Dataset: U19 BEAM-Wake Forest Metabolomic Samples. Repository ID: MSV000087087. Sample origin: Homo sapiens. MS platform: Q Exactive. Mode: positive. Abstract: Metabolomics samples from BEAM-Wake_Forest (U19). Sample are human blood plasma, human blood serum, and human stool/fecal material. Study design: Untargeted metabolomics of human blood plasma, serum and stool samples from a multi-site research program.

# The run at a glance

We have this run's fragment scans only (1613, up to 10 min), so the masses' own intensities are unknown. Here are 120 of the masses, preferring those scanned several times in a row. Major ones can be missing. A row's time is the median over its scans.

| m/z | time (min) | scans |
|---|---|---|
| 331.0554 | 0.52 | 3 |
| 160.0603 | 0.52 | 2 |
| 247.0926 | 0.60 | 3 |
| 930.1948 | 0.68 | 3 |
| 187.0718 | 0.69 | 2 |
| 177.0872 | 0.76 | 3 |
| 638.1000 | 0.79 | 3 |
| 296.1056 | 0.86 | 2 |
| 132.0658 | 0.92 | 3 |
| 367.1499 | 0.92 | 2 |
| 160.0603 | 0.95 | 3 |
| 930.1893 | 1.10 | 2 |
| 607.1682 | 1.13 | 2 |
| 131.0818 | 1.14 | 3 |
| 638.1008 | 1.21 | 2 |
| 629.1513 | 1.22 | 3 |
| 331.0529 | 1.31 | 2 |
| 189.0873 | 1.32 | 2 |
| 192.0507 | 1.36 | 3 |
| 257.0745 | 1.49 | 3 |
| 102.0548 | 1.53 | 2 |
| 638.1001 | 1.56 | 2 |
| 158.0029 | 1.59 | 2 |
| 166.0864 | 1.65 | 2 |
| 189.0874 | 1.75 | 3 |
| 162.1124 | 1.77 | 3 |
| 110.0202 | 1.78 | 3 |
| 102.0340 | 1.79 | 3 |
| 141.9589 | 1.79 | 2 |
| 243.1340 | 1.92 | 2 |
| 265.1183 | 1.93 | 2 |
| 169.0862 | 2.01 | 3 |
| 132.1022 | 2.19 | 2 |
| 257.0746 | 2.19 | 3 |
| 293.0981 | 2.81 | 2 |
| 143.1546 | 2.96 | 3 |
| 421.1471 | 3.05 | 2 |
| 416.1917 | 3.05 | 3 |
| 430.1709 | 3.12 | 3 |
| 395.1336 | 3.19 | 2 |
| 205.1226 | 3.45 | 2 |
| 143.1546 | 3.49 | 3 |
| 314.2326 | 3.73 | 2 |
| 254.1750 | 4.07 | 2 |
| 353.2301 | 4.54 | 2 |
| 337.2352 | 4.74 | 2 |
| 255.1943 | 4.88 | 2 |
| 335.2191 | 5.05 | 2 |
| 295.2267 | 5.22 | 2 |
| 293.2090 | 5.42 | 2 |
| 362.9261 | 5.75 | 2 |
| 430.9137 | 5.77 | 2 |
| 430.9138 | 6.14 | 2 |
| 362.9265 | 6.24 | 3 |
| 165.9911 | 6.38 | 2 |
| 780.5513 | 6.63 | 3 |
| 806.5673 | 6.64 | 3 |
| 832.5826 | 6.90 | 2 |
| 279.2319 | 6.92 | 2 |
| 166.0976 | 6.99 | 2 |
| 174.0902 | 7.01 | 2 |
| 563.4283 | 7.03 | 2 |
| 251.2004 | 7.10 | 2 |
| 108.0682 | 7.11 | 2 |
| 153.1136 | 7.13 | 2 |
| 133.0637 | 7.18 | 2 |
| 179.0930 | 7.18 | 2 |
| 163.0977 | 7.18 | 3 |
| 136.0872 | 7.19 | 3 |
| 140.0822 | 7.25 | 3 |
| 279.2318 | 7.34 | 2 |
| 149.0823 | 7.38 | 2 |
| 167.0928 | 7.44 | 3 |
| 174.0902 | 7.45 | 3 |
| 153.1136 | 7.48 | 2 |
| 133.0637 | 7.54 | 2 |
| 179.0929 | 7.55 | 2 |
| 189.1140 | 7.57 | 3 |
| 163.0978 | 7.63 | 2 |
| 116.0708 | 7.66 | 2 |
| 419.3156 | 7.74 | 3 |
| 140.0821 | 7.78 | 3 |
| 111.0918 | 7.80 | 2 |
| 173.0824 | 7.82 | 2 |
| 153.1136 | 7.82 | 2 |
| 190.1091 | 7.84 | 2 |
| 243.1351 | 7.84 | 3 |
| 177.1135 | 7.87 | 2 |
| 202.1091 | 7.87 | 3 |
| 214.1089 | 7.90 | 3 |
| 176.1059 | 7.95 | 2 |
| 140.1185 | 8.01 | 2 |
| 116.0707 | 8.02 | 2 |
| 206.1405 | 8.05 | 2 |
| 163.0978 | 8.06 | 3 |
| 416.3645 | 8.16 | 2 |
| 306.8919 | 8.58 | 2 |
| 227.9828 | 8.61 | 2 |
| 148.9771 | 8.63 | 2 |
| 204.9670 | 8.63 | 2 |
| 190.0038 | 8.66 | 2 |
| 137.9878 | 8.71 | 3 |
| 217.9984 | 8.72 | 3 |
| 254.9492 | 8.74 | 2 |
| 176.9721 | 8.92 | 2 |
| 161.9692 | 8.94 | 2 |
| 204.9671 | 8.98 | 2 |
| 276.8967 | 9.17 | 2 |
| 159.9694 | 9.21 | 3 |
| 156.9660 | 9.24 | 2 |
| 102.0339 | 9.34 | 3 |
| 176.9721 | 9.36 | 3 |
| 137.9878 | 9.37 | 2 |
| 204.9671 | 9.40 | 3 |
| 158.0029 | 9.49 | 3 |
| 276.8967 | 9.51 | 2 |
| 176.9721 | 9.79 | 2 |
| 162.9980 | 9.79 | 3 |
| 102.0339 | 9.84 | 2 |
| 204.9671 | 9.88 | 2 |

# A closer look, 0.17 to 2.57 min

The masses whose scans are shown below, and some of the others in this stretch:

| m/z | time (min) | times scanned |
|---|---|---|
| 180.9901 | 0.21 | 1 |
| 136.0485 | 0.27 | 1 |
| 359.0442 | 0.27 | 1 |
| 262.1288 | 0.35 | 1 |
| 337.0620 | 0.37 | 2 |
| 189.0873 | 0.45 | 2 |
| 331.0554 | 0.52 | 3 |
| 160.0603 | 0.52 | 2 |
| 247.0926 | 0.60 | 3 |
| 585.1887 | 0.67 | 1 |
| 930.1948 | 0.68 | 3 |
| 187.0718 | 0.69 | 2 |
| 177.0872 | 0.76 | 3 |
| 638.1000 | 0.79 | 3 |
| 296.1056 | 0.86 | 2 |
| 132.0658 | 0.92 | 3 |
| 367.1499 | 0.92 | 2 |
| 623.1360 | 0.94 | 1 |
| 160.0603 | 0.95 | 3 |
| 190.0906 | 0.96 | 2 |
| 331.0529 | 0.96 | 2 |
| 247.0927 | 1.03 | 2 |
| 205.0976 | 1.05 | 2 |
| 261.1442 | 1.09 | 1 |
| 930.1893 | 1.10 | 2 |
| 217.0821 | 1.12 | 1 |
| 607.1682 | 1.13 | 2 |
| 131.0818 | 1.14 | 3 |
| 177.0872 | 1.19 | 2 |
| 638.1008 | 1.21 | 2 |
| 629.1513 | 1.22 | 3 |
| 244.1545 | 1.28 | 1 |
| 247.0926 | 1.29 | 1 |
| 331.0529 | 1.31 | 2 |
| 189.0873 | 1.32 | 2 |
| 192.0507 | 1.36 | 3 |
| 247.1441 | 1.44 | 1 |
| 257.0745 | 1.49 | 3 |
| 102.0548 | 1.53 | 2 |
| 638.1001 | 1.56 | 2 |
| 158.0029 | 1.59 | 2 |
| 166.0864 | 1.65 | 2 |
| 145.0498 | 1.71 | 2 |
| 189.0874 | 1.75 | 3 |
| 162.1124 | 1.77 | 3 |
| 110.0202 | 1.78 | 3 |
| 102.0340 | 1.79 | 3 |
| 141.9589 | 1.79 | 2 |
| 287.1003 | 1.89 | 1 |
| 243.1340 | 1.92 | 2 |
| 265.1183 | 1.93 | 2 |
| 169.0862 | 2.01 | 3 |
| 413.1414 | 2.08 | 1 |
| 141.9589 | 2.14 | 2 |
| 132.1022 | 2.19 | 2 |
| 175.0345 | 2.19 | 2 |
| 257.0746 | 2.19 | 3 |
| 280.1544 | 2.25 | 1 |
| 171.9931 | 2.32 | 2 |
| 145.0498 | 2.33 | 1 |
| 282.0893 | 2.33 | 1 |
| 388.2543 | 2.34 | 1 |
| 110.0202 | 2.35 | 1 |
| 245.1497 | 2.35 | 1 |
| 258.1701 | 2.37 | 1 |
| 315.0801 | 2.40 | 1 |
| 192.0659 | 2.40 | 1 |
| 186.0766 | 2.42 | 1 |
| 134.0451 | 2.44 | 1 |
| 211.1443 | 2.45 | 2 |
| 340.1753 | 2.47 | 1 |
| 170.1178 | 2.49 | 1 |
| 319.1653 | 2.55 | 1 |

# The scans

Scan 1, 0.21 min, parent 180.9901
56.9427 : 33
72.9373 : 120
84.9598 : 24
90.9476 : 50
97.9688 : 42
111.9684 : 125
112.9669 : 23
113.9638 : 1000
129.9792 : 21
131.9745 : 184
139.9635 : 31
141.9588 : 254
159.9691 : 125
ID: Reads as inorganic or metal-containing ion. (p = 0.80)

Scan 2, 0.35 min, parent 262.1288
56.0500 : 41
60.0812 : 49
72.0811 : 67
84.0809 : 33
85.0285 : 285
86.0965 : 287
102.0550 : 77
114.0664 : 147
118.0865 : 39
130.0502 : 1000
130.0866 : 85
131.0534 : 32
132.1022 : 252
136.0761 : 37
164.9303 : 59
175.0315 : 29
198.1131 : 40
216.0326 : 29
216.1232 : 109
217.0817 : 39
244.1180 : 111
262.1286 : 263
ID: C11H20NO6+; most likely C11H19NO6 as [M+H]+. No structure assigned. (p = 0.83).
Peaks:
  56.0500 = C3H6N+
  60.0812 = C3H10N+
  72.0811 = C4H10N+
  85.0285 = C4H5O2+
  86.0965 = C5H12N+
  102.0550 = C4H8NO2+
  130.0502 = C5H8NO3+
  130.0866 = C6H12NO2+
  132.1022 = C6H14NO2+
  216.1232 = C10H18NO4+ (loss of CH2O2)
  244.1180 = C11H18NO5+ (loss of H2O)
  262.1286 = precursor

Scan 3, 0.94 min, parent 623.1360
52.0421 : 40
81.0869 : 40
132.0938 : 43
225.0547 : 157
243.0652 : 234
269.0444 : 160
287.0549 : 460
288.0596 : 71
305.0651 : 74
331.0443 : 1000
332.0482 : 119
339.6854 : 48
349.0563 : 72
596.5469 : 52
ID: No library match. Ranked ion formulas (unconfirmed): C29H28NaO14+ 0.29; C26H27N2O16+ 0.13.

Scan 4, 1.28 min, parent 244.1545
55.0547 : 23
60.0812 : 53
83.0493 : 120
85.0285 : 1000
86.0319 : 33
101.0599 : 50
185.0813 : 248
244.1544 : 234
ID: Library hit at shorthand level: CAR 5:1 | C12H22NO4 | [M]+. (acylcarnitine).
Peaks:
  60.0812 = C3H10N+
  83.0493 = C5H7O+
  85.0285 = C4H5O2+
  101.0599 = C5H9O2+
  185.0813 = C9H13O4+ (loss of C3H9N)
  244.1544 = precursor

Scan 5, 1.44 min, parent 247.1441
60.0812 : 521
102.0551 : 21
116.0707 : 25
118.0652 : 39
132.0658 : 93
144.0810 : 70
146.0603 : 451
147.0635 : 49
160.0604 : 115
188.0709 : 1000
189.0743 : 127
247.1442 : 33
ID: Hypaphorine, C14H18N2O2, [M+H]+, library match (level 2). SMILES C(Cc1c[nH]c2ccccc12)(C(=O)[O-])[N+](C)(C)C. Compound class: Organic acids and derivatives / Carboxylic acids and derivatives.
Peaks:
  60.0812 = C3H10N+ protonated trimethylamine
  118.0652 = C8H8N+ (*c1c[nH]c2ccccc12)
  144.0810 = C10H10N+
  146.0603 = C9H8NO+
  188.0709 = C11H10NO2+ (loss of C3H9N)
  247.1442 = precursor

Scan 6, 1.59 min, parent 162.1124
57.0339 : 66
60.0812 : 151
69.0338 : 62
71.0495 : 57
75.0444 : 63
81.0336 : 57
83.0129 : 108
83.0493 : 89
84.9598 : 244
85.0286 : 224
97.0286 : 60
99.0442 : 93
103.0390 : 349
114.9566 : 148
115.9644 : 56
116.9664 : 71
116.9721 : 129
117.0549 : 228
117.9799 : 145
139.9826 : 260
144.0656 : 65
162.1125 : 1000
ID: Ion formula C7H16NO3+; adduct and structure open. (p = 0.99).
Peaks:
  57.0339 = C3H5O+
  60.0812 = C3H10N+
  69.0338 = C4H5O+
  71.0495 = C4H7O+ (loss of C3H9NO2)
  75.0444 = C3H7O2+ (loss of C4H9NO)
  81.0336 = C5H5O+
  83.0129 = C4H3O2+
  83.0493 = C5H7O+
  85.0286 = C4H5O2+
  99.0442 = C5H7O2+
  103.0390 = C4H7O3+ (loss of C3H9N)
  117.0549 = C5H9O3+ (loss of C2H7N)
  162.1125 = precursor

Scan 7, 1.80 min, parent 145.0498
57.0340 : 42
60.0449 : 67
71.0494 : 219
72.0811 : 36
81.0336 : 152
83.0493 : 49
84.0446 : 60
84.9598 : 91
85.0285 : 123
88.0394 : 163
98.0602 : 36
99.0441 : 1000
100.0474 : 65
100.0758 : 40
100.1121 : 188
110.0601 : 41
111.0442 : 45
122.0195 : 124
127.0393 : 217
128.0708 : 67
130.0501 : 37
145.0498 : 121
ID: Ion formula C6H9O4+; adduct and structure open. (p = 1.00).
Peaks:
  57.0340 = C3H5O+ (loss of C3H4O3)
  71.0494 = C4H7O+ (loss of C2H2O3)
  81.0336 = C5H5O+ (loss of CH2O2 + H2O)
  83.0493 = C5H7O+ (loss of CH2O3)
  85.0285 = C4H5O2+ (loss of C2H4O2)
  99.0441 = C5H7O2+ (loss of CH2O2)
  127.0393 = C6H7O3+ (loss of H2O)
  145.0498 = precursor

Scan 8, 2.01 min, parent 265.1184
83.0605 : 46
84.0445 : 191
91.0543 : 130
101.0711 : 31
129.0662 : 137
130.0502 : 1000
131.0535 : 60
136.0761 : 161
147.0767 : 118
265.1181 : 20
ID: C13H16N2O4, seen as [M+H]+. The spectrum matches Phenylacetylglutamine, NC(=O)CCC(NC(=O)Cc1ccccc1)C(=O)O (MSI level 2). (Carboxylic acids and derivatives).
Peaks:
  83.0605 = C4H7N2+
  84.0445 = C4H6NO+
  91.0543 = C7H7+ benzyl/tropylium
  101.0711 = C4H9N2O+
  129.0662 = C5H9N2O2+
  130.0502 = C5H8NO3+ (*C(CCC(N)=O)C(=O)O)
  136.0761 = C8H10NO+ (*NC(=O)Cc1ccccc1)
  147.0767 = C5H11N2O3+ (*NC(CCC(N)=O)C(=O)O)
  265.1181 = precursor

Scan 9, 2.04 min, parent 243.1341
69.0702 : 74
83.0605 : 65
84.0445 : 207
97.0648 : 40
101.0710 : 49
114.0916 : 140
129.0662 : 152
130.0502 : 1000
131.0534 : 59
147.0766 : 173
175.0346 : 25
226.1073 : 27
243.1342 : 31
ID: C11H19N2O4+; most likely C11H18N2O4 as [M+H]+. No structure assigned. (p = 0.74). Likely class: Carboxylic acids and derivatives.
Peaks:
  69.0702 = C5H9+
  83.0605 = C4H7N2+
  84.0445 = C4H6NO+
  101.0710 = C4H9N2O+
  114.0916 = C6H12NO+
  129.0662 = C5H9N2O2+
  130.0502 = C5H8NO3+
  147.0766 = C5H11N2O3+ (loss of C6H8O)
  243.1342 = precursor

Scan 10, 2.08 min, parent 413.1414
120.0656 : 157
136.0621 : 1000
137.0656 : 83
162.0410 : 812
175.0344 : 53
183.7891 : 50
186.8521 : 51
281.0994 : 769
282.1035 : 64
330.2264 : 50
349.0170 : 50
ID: Level 3: C15H20N6O8 | [M+H]+ | N6-Threonylcarbamoyladenosine or isomer | C(O)C1OC(n2cnc3c(NC(=O)NC(C(=O)O)C(C)O)ncnc32)C(O)C1O. Belongs to Nucleosides, nucleotides, and analogues / Purine nucleosides.
Peaks:
  120.0656 = C4H10NO3+
  136.0621 = C5H6N5+
  162.0410 = C6H4N5O+
  281.0994 = C10H13N6O4+

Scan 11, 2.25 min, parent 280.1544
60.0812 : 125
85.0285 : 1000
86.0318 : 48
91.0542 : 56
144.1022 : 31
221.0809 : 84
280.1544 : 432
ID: Level 2: Phenylacetyl-carnitine | C15H22NO4 | [M]+ | C[N+](C)(C)CC(CC(=O)O)OC(=O)Cc1ccccc1.
Peaks:
  60.0812 = C3H10N+ protonated trimethylamine
  85.0285 = C4H5O2+ acylcarnitine marker
  91.0542 = C7H7+ benzyl/tropylium
  144.1022 = C7H14NO2+
  221.0809 = C12H13O4+ (*CC(CC(=O)O)OC(=O)Cc1ccccc1)
  280.1544 = precursor

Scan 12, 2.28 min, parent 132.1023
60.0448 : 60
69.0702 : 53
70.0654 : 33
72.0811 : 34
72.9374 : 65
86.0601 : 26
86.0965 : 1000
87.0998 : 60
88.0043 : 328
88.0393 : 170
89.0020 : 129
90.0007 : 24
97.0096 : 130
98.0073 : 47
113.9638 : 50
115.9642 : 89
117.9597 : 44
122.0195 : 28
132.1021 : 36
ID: C6H14NO2+; most likely C6H13NO2 as [M+H]+. No structure assigned. (p = 0.96). Likely class: Carboxylic acids and derivatives.
Structure candidates for C6H13NO2 [M+H]+, most likely first:
  Leucine, CC(C)CC(N)C(=O)O: 13%
  Isoleucine, CCC(C)C(N)C(=O)O: 6%
  Norleucine, CCCCC(N)C(=O)O: 4%
  none of these: 77%
Peaks:
  60.0448 = C2H6NO+ (loss of C4H8O)
  69.0702 = C5H9+ (loss of CH5NO2)
  86.0965 = C5H12N+ (loss of CH2O2)
  88.0393 = C3H6NO2+ (loss of C3H8)
  132.1021 = precursor

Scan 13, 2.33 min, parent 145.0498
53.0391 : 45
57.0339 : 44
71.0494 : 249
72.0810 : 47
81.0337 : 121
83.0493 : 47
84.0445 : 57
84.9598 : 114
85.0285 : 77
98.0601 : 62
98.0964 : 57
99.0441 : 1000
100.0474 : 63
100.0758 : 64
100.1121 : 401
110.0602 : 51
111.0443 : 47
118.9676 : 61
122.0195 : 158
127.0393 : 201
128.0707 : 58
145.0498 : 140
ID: Ion formula C6H9O4+; adduct and structure open. (p = 1.00).
Peaks:
  53.0391 = C4H5+ (loss of C2H4O4)
  57.0339 = C3H5O+ (loss of C3H4O3)
  71.0494 = C4H7O+ (loss of C2H2O3)
  81.0337 = C5H5O+ (loss of CH2O2 + H2O)
  83.0493 = C5H7O+ (loss of CH2O3)
  85.0285 = C4H5O2+ (loss of C2H4O2)
  99.0441 = C5H7O2+ (loss of CH2O2)
  127.0393 = C6H7O3+ (loss of H2O)
  145.0498 = precursor

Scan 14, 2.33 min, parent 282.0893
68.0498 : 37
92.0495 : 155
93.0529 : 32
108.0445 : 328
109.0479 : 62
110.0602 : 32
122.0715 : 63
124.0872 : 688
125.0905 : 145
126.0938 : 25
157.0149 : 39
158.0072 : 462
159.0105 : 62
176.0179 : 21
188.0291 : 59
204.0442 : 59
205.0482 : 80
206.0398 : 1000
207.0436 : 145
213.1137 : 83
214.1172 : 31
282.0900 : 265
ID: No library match. No confident formula. Low-mass fragments fit 124.0872 C6H10N3+, 122.0715 C6H8N3+, 108.0445 C6H6NO+, 92.0495 C6H6N+.

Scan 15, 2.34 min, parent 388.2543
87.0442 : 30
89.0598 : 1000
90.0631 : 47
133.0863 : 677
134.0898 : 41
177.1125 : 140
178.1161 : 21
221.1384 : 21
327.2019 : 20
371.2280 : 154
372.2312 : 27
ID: Likely Octaethylene glycol, OCCOCCOCCOCCOCCOCCOCCOCCO (C16H34O9, [M+NH4]+). (p = 0.74). Likely class: Organooxygen compounds.
Structure candidates for C16H34O9 [M+NH4]+, most likely first:
  Octaethylene glycol, OCCOCCOCCOCCOCCOCCOCCOCCO: 74%
  none of these: 26%
Peaks:
  89.0598 = C4H9O2+ (*CCOCCO)
  133.0863 = C6H13O3+ (*CCOCCOCCO)
  177.1125 = C8H17O4+ (*CCOCCOCCOCCO)
  371.2280 = C16H35O9+ (loss of NH3)

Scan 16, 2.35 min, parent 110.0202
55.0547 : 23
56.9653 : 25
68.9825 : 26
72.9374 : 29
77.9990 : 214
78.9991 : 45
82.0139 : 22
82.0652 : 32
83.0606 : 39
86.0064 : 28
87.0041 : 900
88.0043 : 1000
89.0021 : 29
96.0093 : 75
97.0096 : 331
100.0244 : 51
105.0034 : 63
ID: Reads as inorganic or metal-containing ion. (p = 0.91)

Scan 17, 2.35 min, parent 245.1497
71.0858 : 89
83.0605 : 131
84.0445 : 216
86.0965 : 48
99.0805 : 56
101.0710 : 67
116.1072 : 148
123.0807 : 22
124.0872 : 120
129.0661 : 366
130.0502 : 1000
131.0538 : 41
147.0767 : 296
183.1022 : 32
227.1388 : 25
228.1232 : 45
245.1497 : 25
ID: C11H20N2O4, [M+H]+, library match (level 2). SMILES CCCCCC(=O)NC(CCC(N)=O)C(=O)O Stereochemistry is not determined.
Peaks:
  71.0858 = C5H11+ (*CCCCC)
  83.0605 = C4H7N2+
  84.0445 = C4H6NO+
  99.0805 = C6H11O+ (*C(=O)CCCCC)
  101.0710 = C4H9N2O+
  116.1072 = C6H14NO+ (*NC(=O)CCCCC)
  129.0661 = C5H9N2O2+
  130.0502 = C5H8NO3+ (*C(CCC(N)=O)C(=O)O)
  147.0767 = C5H11N2O3+ (*NC(CCC(N)=O)C(=O)O)
  227.1388 = C11H19N2O3+ (loss of H2O)
  228.1232 = C11H18NO4+ (loss of NH3)
  245.1497 = precursor

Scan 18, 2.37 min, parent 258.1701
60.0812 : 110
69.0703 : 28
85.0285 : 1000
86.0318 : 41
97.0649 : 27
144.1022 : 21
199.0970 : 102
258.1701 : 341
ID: Lipid: CAR 6:1 (C13H23NO4, [M+H]+).
Peaks:
  60.0812 = C3H10N+
  85.0285 = C4H5O2+
  199.0970 = C10H15O4+ (loss of C3H9N)
  258.1701 = precursor

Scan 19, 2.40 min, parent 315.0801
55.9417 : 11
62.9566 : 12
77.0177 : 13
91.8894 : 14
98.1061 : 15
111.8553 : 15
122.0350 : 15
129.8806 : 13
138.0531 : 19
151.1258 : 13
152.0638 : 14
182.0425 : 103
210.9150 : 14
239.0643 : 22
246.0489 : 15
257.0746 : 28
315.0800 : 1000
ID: [M+Na]+ of C10H16N2O8; best candidate, uncertain: EDTA, O=C(O)CN(CCN(CC(=O)O)CC(=O)O)CC(=O)O. (p = 0.64). Likely class: Carboxylic acids and derivatives.
Structure candidates for C10H16N2O8 [M+Na]+, most likely first:
  EDTA, O=C(O)CN(CCN(CC(=O)O)CC(=O)O)CC(=O)O: 64%
  none of these: 36%
Peaks:
  138.0531 = C5H9NNaO2+
  182.0425 = C6H9NNaO4+
  239.0643 = C8H12N2NaO5+ (loss of C2H4O3)
  246.0489 = C8H10N2O7+•
  257.0746 = C8H14N2NaO6+ (loss of C2H2O2)
  315.0800 = precursor

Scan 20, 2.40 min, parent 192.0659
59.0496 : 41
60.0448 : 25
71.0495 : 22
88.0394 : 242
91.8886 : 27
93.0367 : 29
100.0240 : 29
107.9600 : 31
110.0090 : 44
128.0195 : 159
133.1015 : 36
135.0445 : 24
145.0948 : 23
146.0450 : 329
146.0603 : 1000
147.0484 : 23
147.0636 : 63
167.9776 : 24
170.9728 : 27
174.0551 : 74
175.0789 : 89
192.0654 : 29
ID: C10H10NO3+; most likely C10H9NO3 as [M+H]+. No structure assigned. This scan alone may not settle the call. (p = 0.78).
Structure candidates for C10H9NO3 [M+H]+, most likely first:
  5-hydroxyindole-3-acetic acid, O=C(O)Cc1c[nH]c2ccc(O)cc12: 7%
  2-(7-hydroxy-1H-indol-2-yl)acetic acid, O=C(O)Cc1cc2cccc(O)c2[nH]1: 4%
  2-(2-hydroxy-1H-indol-5-yl)acetic acid, O=C(O)Cc1ccc2[nH]c(O)cc2c1: 4%
  none of these: 85%
Peaks:
  88.0394 = C3H6NO2+
  146.0603 = C9H8NO+ (loss of CH2O2)
  174.0551 = C10H8NO2+ (loss of H2O)
  192.0654 = precursor

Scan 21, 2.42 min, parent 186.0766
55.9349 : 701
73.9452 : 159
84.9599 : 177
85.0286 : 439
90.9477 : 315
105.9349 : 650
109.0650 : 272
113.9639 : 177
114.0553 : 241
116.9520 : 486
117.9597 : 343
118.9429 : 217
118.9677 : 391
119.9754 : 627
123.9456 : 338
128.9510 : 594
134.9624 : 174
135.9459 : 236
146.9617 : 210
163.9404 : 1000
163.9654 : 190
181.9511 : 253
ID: Reads as inorganic or metal-containing ion. This scan alone may not settle the call. (p = 0.78)

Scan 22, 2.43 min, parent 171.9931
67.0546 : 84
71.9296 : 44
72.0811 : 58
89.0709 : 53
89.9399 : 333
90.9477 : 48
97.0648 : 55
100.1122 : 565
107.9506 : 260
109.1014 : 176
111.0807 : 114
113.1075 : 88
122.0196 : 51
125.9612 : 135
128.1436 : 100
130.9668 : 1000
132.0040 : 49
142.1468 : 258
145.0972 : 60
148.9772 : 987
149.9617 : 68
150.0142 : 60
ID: Reads as iron adduct ion (FeC4H8N2O2+). (p = 0.97)

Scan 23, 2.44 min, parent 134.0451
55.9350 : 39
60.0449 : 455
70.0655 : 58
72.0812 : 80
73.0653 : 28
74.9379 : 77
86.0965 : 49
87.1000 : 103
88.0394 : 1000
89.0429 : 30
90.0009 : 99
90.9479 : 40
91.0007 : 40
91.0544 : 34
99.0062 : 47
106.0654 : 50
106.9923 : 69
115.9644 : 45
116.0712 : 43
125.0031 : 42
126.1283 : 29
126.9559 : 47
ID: Likely Iminodiacetic acid, O=C(O)CNCC(=O)O (C4H7NO4, [M+H]+). (p = 0.81). Likely class: Carboxylic acids and derivatives.
Structure candidates for C4H7NO4 [M+H]+, most likely first:
  Iminodiacetic acid, O=C(O)CNCC(=O)O: 81%
  none of these: 19%
Peaks:
  60.0449 = C2H6NO+ (loss of C2H2O3)
  88.0394 = C3H6NO2+ (loss of CH2O2)

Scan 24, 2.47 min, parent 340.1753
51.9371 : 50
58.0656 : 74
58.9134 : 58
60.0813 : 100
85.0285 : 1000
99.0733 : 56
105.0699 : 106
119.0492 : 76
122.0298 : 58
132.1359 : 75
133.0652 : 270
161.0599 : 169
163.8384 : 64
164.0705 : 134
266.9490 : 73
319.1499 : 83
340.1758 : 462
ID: Ion formula C17H26NO6+; adduct and structure open. (p = 1.00).
Peaks:
  58.0656 = C3H8N+
  60.0813 = C3H10N+
  85.0285 = C4H5O2+
  105.0699 = C8H9+
  119.0492 = C8H7O+
  133.0652 = C9H9O+
  161.0599 = C10H9O2+
  164.0705 = C9H10NO2+
  340.1758 = precursor

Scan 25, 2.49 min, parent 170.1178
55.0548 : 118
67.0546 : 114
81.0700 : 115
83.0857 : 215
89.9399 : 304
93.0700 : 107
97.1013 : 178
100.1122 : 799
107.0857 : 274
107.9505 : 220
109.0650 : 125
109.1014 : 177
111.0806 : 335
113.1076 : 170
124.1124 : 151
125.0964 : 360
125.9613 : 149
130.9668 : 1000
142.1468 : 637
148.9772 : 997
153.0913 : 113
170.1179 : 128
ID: C9H16NO2+; most likely C9H15NO2 as [M+H]+. No structure assigned. Some main peaks are unassigned, so the spectrum may be mixed.

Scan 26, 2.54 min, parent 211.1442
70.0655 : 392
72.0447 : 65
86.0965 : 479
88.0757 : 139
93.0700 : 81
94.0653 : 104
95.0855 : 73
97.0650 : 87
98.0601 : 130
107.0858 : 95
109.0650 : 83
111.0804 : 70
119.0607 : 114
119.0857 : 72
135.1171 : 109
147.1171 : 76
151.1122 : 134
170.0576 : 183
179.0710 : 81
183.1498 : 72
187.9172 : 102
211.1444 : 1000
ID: C11H19N2O2+; most likely C11H18N2O2 as [M+H]+. No structure assigned. (p = 0.87). Likely class: Carboxylic acids and derivatives.
Structure candidates for C11H18N2O2 [M+H]+, most likely first:
  Cyclo(proline-leucine), CC(C)CC1NC(=O)C2CCCN2C1=O: 48%
  none of these: 52%
Peaks:
  70.0655 = C4H8N+
  72.0447 = C3H6NO+
  86.0965 = C5H12N+
  88.0757 = C4H10NO+
  93.0700 = C7H9+
  94.0653 = C6H8N+
  95.0855 = C7H11+
  97.0650 = C6H9O+
  98.0601 = C5H8NO+
  107.0858 = C8H11+
  109.0650 = C7H9O+
  111.0804 = C7H11O+
  119.0857 = C9H11+ (loss of C2H8N2O2)
  135.1171 = C10H15+ (loss of CH4N2O2)
  151.1122 = C10H15O+ (loss of CH4N2O)
  183.1498 = C10H19N2O+ (loss of CO)
  211.1444 = precursor

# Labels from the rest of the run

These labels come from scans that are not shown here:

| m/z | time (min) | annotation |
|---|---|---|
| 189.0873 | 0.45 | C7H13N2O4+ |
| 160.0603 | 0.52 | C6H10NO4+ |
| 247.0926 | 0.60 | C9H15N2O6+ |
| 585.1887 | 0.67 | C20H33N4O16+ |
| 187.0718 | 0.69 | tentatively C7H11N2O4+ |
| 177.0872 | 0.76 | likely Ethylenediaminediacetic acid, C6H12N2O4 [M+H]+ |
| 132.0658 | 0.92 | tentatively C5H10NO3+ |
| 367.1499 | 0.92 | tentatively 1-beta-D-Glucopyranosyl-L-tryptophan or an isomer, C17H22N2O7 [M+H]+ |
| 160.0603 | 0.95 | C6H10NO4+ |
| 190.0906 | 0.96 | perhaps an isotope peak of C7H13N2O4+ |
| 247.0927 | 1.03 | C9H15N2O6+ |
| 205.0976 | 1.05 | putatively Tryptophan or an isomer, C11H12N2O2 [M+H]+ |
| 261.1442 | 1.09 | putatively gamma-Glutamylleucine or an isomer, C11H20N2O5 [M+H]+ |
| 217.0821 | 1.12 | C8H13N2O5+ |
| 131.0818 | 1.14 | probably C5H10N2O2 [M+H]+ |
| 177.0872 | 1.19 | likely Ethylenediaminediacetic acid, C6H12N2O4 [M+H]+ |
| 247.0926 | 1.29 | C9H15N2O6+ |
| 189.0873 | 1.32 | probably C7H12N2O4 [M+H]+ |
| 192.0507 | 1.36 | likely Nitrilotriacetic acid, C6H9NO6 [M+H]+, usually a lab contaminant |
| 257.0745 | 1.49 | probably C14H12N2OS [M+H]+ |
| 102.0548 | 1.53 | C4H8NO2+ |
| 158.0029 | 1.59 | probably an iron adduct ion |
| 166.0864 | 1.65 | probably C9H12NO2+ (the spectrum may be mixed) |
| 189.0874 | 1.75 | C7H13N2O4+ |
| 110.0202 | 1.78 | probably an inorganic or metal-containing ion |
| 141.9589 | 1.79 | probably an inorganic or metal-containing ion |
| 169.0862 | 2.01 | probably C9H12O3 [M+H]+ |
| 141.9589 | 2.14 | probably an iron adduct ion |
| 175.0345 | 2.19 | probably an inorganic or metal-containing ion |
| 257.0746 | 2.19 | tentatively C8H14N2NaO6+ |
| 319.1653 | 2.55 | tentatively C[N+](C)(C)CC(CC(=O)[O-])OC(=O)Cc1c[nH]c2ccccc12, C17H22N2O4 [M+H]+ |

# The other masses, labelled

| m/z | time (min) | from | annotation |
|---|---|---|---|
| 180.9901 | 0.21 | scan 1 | probably an inorganic or metal-containing ion |
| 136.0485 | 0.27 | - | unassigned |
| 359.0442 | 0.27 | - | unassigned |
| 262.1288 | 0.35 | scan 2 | probably C11H19NO6 [M+H]+ |
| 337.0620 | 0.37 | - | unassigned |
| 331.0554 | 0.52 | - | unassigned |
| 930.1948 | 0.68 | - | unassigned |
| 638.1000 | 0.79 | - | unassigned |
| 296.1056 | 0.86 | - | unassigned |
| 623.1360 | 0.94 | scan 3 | unassigned |
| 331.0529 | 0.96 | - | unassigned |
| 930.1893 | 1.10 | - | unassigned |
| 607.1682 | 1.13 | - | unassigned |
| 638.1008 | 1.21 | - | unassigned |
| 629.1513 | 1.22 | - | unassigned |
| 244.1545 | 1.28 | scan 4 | putatively CAR 5:1, C12H22NO4 [M]+ |
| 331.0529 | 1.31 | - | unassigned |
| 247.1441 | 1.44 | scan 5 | putatively Hypaphorine, C14H18N2O2 [M+H]+ |
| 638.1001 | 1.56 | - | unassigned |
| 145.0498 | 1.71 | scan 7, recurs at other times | C6H9O4+ (perhaps background, or a peak's tail) |
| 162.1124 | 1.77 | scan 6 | C7H16NO3+ |
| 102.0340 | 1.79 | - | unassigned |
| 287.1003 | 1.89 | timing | probably [M+Na]+ of the molecule that gives 265.1183 (putatively Phenylacetylglutamine) |
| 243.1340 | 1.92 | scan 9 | probably C11H18N2O4 [M+H]+ |
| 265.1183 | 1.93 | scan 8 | putatively Phenylacetylglutamine, C13H16N2O4 [M+H]+ |
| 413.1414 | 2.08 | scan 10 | tentatively N6-Threonylcarbamoyladenosine or an isomer, C15H20N6O8 [M+H]+ |
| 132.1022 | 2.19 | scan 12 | probably C6H13NO2 [M+H]+ |
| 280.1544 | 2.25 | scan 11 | putatively Phenylacetyl-carnitine, C15H22NO4 [M]+ |
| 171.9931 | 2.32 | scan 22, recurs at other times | probably an iron adduct ion (perhaps background, or a peak's tail) |
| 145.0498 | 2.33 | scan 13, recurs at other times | C6H9O4+ (perhaps background, or a peak's tail) |
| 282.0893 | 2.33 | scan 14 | unassigned |
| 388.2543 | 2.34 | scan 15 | likely Octaethylene glycol, C16H34O9 [M+NH4]+, usually a lab contaminant |
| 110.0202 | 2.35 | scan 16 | probably an inorganic or metal-containing ion |
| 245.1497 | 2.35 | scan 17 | putatively CCCCCC(=O)NC(CCC(N)=O)C(=O)O, C11H20N2O4 [M+H]+ |
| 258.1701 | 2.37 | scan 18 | CAR 6:1, C13H23NO4 [M+H]+ |
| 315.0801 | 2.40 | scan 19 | tentatively EDTA, C10H16N2O8 [M+Na]+, usually a lab contaminant |
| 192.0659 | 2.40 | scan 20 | probably C10H9NO3 [M+H]+ |
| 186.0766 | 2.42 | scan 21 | probably an inorganic or metal-containing ion |
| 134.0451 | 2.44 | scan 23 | likely Iminodiacetic acid, C4H7NO4 [M+H]+ |
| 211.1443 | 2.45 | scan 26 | probably C11H18N2O2 [M+H]+ |
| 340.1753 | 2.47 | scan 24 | C17H26NO6+ |
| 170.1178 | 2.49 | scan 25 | probably C9H15NO2 [M+H]+ (the spectrum may be mixed) |

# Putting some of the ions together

- At 1.93 min, 2 masses probably come from one molecule, putatively Phenylacetylglutamine (C13H16N2O4): 265.1183 [M+H]+ and 287.1003 [M+Na]+.